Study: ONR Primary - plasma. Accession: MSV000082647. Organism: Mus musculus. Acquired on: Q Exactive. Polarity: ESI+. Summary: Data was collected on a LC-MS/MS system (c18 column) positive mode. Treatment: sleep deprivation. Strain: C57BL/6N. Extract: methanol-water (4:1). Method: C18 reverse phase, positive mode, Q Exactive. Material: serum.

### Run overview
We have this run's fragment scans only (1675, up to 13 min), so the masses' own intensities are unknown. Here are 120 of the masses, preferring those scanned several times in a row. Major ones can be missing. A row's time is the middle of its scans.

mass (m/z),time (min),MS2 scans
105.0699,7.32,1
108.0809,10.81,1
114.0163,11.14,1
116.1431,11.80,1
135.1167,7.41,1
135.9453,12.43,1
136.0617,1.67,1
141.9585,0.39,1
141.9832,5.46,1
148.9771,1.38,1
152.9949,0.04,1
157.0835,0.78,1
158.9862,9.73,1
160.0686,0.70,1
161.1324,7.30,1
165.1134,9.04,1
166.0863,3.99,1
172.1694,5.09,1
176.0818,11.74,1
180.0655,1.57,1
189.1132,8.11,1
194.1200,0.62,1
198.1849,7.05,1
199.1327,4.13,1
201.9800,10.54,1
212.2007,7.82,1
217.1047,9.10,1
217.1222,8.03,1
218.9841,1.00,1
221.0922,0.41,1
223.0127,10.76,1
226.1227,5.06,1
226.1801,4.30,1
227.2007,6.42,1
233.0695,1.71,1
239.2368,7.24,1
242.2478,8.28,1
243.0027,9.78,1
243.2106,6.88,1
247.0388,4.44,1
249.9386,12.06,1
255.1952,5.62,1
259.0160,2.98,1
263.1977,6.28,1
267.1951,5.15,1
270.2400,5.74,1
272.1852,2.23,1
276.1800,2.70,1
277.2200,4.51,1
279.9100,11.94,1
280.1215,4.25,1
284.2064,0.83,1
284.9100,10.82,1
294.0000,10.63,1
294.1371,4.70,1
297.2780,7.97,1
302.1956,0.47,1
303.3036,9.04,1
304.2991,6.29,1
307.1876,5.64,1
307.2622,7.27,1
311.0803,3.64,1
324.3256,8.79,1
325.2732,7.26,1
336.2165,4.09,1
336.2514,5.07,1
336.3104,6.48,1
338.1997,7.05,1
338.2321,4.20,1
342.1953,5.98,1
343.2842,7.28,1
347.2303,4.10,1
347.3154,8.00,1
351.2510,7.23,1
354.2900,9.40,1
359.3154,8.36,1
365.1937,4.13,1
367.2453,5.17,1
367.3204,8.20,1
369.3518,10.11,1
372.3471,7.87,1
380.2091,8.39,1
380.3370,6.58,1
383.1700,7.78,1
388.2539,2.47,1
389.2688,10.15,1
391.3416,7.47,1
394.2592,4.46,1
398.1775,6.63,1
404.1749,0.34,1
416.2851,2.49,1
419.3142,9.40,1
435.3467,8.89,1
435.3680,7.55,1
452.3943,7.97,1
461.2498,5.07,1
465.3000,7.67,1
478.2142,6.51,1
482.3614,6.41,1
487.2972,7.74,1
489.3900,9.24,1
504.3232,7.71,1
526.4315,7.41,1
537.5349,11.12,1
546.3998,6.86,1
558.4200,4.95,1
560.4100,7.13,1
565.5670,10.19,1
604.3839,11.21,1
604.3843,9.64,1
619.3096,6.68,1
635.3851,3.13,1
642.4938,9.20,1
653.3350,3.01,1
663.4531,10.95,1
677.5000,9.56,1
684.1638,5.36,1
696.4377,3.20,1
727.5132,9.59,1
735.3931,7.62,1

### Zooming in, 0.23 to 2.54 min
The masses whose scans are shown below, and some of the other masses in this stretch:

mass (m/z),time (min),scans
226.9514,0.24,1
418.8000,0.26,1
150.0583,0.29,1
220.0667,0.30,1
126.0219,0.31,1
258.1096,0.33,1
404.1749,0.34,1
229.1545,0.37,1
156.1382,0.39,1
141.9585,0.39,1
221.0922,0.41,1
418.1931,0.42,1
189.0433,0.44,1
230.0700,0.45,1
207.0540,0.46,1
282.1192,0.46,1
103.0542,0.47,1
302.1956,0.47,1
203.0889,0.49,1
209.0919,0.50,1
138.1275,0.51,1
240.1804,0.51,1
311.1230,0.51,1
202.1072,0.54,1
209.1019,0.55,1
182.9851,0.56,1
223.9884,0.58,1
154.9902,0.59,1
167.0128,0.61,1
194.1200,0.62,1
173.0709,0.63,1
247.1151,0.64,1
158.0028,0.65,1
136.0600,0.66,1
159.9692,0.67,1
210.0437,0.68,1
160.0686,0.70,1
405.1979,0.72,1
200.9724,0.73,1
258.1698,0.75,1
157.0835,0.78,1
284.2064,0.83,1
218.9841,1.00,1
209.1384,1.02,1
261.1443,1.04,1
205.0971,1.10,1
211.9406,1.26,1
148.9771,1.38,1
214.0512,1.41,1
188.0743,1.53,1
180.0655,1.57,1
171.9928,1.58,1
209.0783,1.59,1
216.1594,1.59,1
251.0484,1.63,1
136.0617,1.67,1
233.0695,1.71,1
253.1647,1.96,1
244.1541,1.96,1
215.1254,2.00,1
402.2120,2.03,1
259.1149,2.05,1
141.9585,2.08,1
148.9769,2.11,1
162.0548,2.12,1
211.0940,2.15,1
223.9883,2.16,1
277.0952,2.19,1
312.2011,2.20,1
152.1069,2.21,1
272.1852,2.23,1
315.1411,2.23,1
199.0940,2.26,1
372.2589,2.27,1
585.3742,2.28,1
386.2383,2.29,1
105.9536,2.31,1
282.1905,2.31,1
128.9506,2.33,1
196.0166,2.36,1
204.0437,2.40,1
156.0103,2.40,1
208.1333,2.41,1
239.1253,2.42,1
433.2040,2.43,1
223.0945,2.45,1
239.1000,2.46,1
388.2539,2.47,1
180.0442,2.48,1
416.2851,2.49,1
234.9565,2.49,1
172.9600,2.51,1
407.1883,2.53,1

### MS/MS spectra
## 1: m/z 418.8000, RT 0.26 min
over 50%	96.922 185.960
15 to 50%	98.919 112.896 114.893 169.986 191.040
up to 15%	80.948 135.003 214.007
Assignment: Reads as inorganic or metal-containing ion. Estimated probability 0.80.

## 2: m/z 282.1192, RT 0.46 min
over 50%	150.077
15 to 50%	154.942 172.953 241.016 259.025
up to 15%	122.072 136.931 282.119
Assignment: Ion formula probably C11H16N5O4+. Estimated probability 0.90. Class: Purine nucleosides.
Peak assignments: 122.072: C6H8N3+; 150.077: C6H8N5+; 282.119: C11H16N5O4+ (precursor)

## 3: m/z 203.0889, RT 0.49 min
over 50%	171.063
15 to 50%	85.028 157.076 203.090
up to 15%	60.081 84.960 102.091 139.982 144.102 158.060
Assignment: Ion formula probably C7H16NaO5+. Estimated probability 0.69.
Peak assignments: 85.028: C4H5O2+; 171.063: C6H12NaO4+ (CH4O lost); 203.090: C7H16NaO5+ (precursor)

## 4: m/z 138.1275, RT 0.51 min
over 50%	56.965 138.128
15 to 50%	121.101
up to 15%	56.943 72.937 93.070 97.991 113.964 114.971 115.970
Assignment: The ion is C9H16N+.

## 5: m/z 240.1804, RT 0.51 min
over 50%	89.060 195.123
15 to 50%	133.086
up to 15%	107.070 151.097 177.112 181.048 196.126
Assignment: [M+NH4]+ of C10H22O5, probably 3,6,9,12-Tetraoxatetradecan-1-ol, CCOCCOCCOCCOCCO. Estimated probability 0.73.
Peak assignments: 89.060: C4H9O2+; 107.070: C4H11O3+ from *OCCOCCO; 151.097: C6H15O4+ from *OCCOCCOCCO; 177.112: C8H17O4+; 195.123: C8H19O5+ (C2H7N lost)
Chance of each structure for C10H22O5 [M+NH4]+: 3,6,9,12-Tetraoxatetradecan-1-ol, CCOCCOCCOCCOCCO: 0.73; none of these: 0.27

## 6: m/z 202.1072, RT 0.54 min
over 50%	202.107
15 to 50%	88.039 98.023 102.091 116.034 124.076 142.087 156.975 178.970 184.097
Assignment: [M+H-H2O]+ of C9H17NO5; probably pantothenic acid, CC(C)(CO)C(O)C(=O)NCCC(=O)O or a near isomer. Estimated probability 0.73.
Peak assignments: 88.039: C3H6NO2+; 98.023: C4H4NO2+; 102.091: C5H12NO+; 116.034: C4H6NO3+ (C5H10O lost); 124.076: C7H10NO+ (C2H6O3 lost); 142.087: C7H12NO2+ (C2H4O2 lost); 184.097: C9H14NO3+ (H2O lost); 202.107: C9H16NO4+ (precursor)
Chance of each structure for C9H17NO5 [M+H-H2O]+: pantothenic acid, CC(C)(CO)C(O)C(=O)NCCC(=O)O: 0.45; none of these: 0.55

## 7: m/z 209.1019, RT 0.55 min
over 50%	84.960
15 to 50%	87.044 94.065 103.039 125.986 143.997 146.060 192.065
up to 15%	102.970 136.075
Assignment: The ion is C8H17O6+. This scan alone may not settle the call. Much of the strong signal is not assigned to this ion.

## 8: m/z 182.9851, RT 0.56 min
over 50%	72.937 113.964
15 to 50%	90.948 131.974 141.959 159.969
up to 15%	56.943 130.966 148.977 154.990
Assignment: Reads as inorganic or metal-containing ion. Estimated probability 0.80.

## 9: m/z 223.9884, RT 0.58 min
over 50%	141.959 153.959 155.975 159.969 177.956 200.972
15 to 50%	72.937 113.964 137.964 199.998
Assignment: Reads as inorganic or metal-containing ion. Estimated probability 0.80.

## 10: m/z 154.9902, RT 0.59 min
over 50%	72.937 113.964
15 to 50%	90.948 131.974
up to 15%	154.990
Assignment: Reads as inorganic or metal-containing ion. Estimated probability 0.80.

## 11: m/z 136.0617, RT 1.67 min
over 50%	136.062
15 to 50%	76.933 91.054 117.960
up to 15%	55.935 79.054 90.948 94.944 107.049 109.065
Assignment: Ion formula probably C5H6N5+.

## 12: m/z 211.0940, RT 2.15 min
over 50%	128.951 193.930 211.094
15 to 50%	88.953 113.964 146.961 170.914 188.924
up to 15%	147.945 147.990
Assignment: Reads as inorganic or metal-containing ion. Estimated probability 0.80.

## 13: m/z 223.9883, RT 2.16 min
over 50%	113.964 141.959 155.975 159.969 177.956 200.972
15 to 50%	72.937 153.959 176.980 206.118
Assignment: Reads as inorganic or metal-containing ion. Estimated probability 0.80.

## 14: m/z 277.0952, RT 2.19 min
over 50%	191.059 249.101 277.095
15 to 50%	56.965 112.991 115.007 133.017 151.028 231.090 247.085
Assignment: Likely calcium adduct ion: CaC10H21O6+. Estimated probability 0.94.

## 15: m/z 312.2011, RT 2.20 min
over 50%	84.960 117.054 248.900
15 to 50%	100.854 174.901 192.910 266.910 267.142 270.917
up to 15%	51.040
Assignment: Ion formula probably C13H30NO7+. The call may need more than this one scan. Much of the strong signal is not assigned to this ion.

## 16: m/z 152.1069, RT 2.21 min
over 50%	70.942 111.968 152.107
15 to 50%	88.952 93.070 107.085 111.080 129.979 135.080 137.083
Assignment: The ion is C9H14NO+.

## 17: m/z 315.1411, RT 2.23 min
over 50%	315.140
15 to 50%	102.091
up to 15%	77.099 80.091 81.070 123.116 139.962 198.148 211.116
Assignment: Low-mass fragments fit 102.091 C5H12NO+, 81.070 C6H9+.

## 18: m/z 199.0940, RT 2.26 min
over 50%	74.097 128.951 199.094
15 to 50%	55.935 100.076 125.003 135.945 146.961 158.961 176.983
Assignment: Unassigned.

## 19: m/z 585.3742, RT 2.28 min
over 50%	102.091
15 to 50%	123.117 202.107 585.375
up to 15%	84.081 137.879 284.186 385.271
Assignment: Ion formula probably C30H53N2O9+. Estimated probability 0.69.
Peak assignments: 84.081: C5H10N+; 102.091: C5H12NO+; 123.117: C9H15+; 202.107: C9H16NO4+; 284.186: C15H26NO4+; 385.271: C20H37N2O5+; 585.375: C30H53N2O9+ (precursor)
Chance of each structure for C30H52N2O9 [M+H]+: CC1(C)CC(OC(=O)CCC(=O)OC2CC(C)(C)N(CCOC(=O)CCC(=O)O)C(C)(C)C2)CC(C)(C)N1CCO (in silico): 0.10; none of these: 0.90

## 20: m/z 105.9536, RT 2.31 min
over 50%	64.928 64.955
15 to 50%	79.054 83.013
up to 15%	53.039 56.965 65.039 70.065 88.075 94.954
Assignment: Reads as inorganic or metal-containing ion. This scan alone may not settle the call. Estimated probability 0.78.

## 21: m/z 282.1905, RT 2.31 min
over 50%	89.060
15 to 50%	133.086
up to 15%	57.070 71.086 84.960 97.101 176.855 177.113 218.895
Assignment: [M+NH4]+ of C12H24O6, probably 18-Crown-6, C1COCCOCCOCCOCCOCCO1. Estimated probability 0.77.
Peak assignments: 57.070: C4H9+; 71.086: C5H11+; 89.060: C4H9O2+; 97.101: C7H13+; 133.086: C6H13O3+; 177.113: C8H17O4+
Chance of each structure for C12H24O6 [M+NH4]+: 18-Crown-6, C1COCCOCCOCCOCCOCCO1: 0.77; none of these: 0.23

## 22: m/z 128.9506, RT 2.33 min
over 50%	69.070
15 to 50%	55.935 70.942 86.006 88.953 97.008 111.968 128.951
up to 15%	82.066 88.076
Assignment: Reads as inorganic or metal-containing ion. This scan alone may not settle the call. Estimated probability 0.78.

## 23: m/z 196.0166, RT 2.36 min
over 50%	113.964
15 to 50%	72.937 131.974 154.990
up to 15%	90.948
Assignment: Reads as inorganic or metal-containing ion. Estimated probability 0.80.

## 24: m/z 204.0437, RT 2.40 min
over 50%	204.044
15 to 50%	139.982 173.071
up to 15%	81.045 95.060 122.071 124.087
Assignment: Ion formula probably C6H10N3O3S+. This scan alone may not settle the call.

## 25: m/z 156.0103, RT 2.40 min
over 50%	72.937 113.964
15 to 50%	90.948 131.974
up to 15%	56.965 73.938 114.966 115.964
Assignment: Reads as inorganic or metal-containing ion. Estimated probability 0.80.

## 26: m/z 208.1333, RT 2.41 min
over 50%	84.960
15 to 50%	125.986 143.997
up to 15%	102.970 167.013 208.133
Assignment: The ion is C12H18NO2+. This scan alone may not settle the call. Much of the strong signal is not assigned to this ion.

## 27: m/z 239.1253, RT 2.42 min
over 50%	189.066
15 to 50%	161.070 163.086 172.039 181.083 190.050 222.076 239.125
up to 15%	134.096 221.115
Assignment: Ion formula probably C11H20NaO4+. The call may need more than this one scan. Much of the strong signal is not assigned to this ion.

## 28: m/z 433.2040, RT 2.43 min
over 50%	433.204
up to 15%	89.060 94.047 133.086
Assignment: C18H34NaO10+; most likely C18H34O10 as [M+Na]+. No structure assigned. This ion alone may not settle the call. Estimated probability 0.80.
Peak assignments: 89.060: C4H9O2+; 133.086: C6H13O3+; 433.204: C18H34NaO10+ (precursor)

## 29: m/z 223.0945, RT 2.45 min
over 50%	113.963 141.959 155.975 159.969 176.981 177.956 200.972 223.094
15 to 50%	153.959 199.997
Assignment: Reads as inorganic or metal-containing ion. Estimated probability 0.80.

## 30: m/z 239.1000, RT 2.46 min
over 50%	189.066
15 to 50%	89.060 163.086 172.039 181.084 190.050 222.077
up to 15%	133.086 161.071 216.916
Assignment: Low-mass fragments fit 133.086 C6H13O3+, 89.060 C4H9O2+. Often a marker: 89.060 (polyethylene glycol unit); isomers are possible.

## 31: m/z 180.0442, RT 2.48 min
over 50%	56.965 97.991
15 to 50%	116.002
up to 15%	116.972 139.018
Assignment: Likely calcium adduct ion: CaC6H10N3O+. Estimated probability 0.94.

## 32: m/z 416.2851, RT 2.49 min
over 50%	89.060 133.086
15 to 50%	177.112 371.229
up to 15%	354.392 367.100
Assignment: C18H42NO9+; most likely C18H38O9 as [M+NH4]+. No structure assigned. Estimated probability 0.83.
Peak assignments: 89.060: C4H9O2+; 133.086: C6H13O3+; 177.112: C8H17O4+; 371.229: C16H35O9+ (C2H7N lost)
Chance of each structure for C18H38O9 [M+NH4]+: 3,6,9,12,15,18,21,24-octaoxahexacosan-1-ol, CCOCCOCCOCCOCCOCCOCCOCCOCCO: 0.41; none of these: 0.59

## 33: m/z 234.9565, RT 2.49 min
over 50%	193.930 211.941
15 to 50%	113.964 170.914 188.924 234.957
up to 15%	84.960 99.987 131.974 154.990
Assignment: Reads as inorganic or metal-containing ion. Estimated probability 0.80.

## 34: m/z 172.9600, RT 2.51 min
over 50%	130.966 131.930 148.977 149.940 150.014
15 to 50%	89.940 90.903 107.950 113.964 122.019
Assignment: Reads as inorganic or metal-containing ion. Estimated probability 0.80.

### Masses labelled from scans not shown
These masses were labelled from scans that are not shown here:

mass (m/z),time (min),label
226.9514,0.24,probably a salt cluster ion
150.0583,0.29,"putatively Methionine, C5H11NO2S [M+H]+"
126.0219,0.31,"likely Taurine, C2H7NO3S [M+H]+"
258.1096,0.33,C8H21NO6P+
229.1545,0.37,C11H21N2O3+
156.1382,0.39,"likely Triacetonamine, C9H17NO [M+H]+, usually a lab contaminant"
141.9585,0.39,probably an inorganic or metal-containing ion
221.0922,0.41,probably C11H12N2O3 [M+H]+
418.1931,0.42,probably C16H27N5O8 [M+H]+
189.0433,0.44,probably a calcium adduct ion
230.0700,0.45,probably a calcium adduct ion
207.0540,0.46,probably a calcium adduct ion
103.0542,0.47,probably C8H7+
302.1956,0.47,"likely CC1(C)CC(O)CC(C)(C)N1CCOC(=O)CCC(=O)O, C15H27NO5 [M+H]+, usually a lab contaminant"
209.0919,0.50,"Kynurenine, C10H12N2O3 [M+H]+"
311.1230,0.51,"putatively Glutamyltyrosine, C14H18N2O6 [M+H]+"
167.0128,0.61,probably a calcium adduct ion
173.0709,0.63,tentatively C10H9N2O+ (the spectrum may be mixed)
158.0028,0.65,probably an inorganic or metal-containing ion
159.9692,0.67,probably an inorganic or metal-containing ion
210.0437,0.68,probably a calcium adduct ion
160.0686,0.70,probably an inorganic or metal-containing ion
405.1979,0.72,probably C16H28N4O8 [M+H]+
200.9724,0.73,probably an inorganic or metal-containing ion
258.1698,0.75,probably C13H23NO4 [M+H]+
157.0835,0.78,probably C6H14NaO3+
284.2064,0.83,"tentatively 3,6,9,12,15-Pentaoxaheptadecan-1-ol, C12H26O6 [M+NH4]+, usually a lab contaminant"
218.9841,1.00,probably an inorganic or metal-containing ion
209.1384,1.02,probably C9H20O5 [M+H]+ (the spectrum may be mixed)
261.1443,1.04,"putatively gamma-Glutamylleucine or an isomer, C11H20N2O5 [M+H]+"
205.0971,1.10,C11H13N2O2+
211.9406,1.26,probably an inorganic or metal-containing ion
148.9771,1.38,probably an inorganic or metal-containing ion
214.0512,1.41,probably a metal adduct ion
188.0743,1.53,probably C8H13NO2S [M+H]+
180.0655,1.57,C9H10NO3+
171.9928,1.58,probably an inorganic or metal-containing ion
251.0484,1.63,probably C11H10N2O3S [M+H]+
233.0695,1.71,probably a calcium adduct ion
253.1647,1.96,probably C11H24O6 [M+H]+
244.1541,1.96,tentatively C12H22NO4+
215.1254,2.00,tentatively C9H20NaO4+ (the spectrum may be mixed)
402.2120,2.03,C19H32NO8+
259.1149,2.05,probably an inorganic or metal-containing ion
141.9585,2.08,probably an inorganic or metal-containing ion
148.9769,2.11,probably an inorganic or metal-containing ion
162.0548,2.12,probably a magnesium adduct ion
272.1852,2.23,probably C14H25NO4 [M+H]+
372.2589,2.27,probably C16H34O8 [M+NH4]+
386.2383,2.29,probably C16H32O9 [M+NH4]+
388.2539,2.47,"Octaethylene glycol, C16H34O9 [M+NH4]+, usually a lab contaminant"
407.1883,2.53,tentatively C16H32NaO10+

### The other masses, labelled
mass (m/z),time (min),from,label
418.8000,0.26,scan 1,probably an inorganic or metal-containing ion
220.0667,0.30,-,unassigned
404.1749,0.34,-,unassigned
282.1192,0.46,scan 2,tentatively C11H16N5O4+
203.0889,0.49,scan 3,tentatively C7H16NaO5+
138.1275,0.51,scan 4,probably C9H16N+
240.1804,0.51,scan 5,"likely 3,6,9,12-Tetraoxatetradecan-1-ol, C10H22O5 [M+NH4]+, usually a lab contaminant"
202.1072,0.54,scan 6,"likely pantothenic acid or an isomer, C9H17NO5 [M+H-H2O]+"
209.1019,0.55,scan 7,probably C8H17O6+ (the spectrum may be mixed)
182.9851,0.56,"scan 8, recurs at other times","probably an inorganic or metal-containing ion (perhaps background, or a peak's tail)"
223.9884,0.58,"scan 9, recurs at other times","probably an inorganic or metal-containing ion (perhaps background, or a peak's tail)"
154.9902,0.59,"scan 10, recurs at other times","probably an inorganic or metal-containing ion (perhaps background, or a peak's tail)"
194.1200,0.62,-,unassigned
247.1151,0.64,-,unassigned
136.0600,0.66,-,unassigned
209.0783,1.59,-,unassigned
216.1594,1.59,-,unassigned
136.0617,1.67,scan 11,tentatively C5H6N5+
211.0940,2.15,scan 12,probably an inorganic or metal-containing ion
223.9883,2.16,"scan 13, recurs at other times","probably an inorganic or metal-containing ion (perhaps background, or a peak's tail)"
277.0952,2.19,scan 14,probably a calcium adduct ion
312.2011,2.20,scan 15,tentatively C13H30NO7+ (the spectrum may be mixed)
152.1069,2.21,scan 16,probably C9H14NO+
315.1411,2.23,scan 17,unassigned
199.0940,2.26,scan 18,unassigned
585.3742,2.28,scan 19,tentatively C30H53N2O9+
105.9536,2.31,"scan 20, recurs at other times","probably an inorganic or metal-containing ion (perhaps background, or a peak's tail)"
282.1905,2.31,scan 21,"likely 18-Crown-6, C12H24O6 [M+NH4]+, usually a lab contaminant"
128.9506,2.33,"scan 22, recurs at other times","probably an inorganic or metal-containing ion (perhaps background, or a peak's tail)"
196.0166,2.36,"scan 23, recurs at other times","probably an inorganic or metal-containing ion (perhaps background, or a peak's tail)"
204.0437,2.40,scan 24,tentatively C6H10N3O3S+
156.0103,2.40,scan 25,probably an inorganic or metal-containing ion
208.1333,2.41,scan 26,probably C12H18NO2+ (the spectrum may be mixed)
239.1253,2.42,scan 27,tentatively C11H20NaO4+ (the spectrum may be mixed)
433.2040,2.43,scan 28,probably C18H34O10 [M+Na]+
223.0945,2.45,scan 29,probably an inorganic or metal-containing ion
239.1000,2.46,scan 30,unassigned
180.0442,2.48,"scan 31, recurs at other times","probably a calcium adduct ion (perhaps background, or a peak's tail)"
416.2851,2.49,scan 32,probably C18H38O9 [M+NH4]+
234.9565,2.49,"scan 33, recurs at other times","probably an inorganic or metal-containing ion (perhaps background, or a peak's tail)"
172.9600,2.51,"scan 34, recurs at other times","probably an inorganic or metal-containing ion (perhaps background, or a peak's tail)"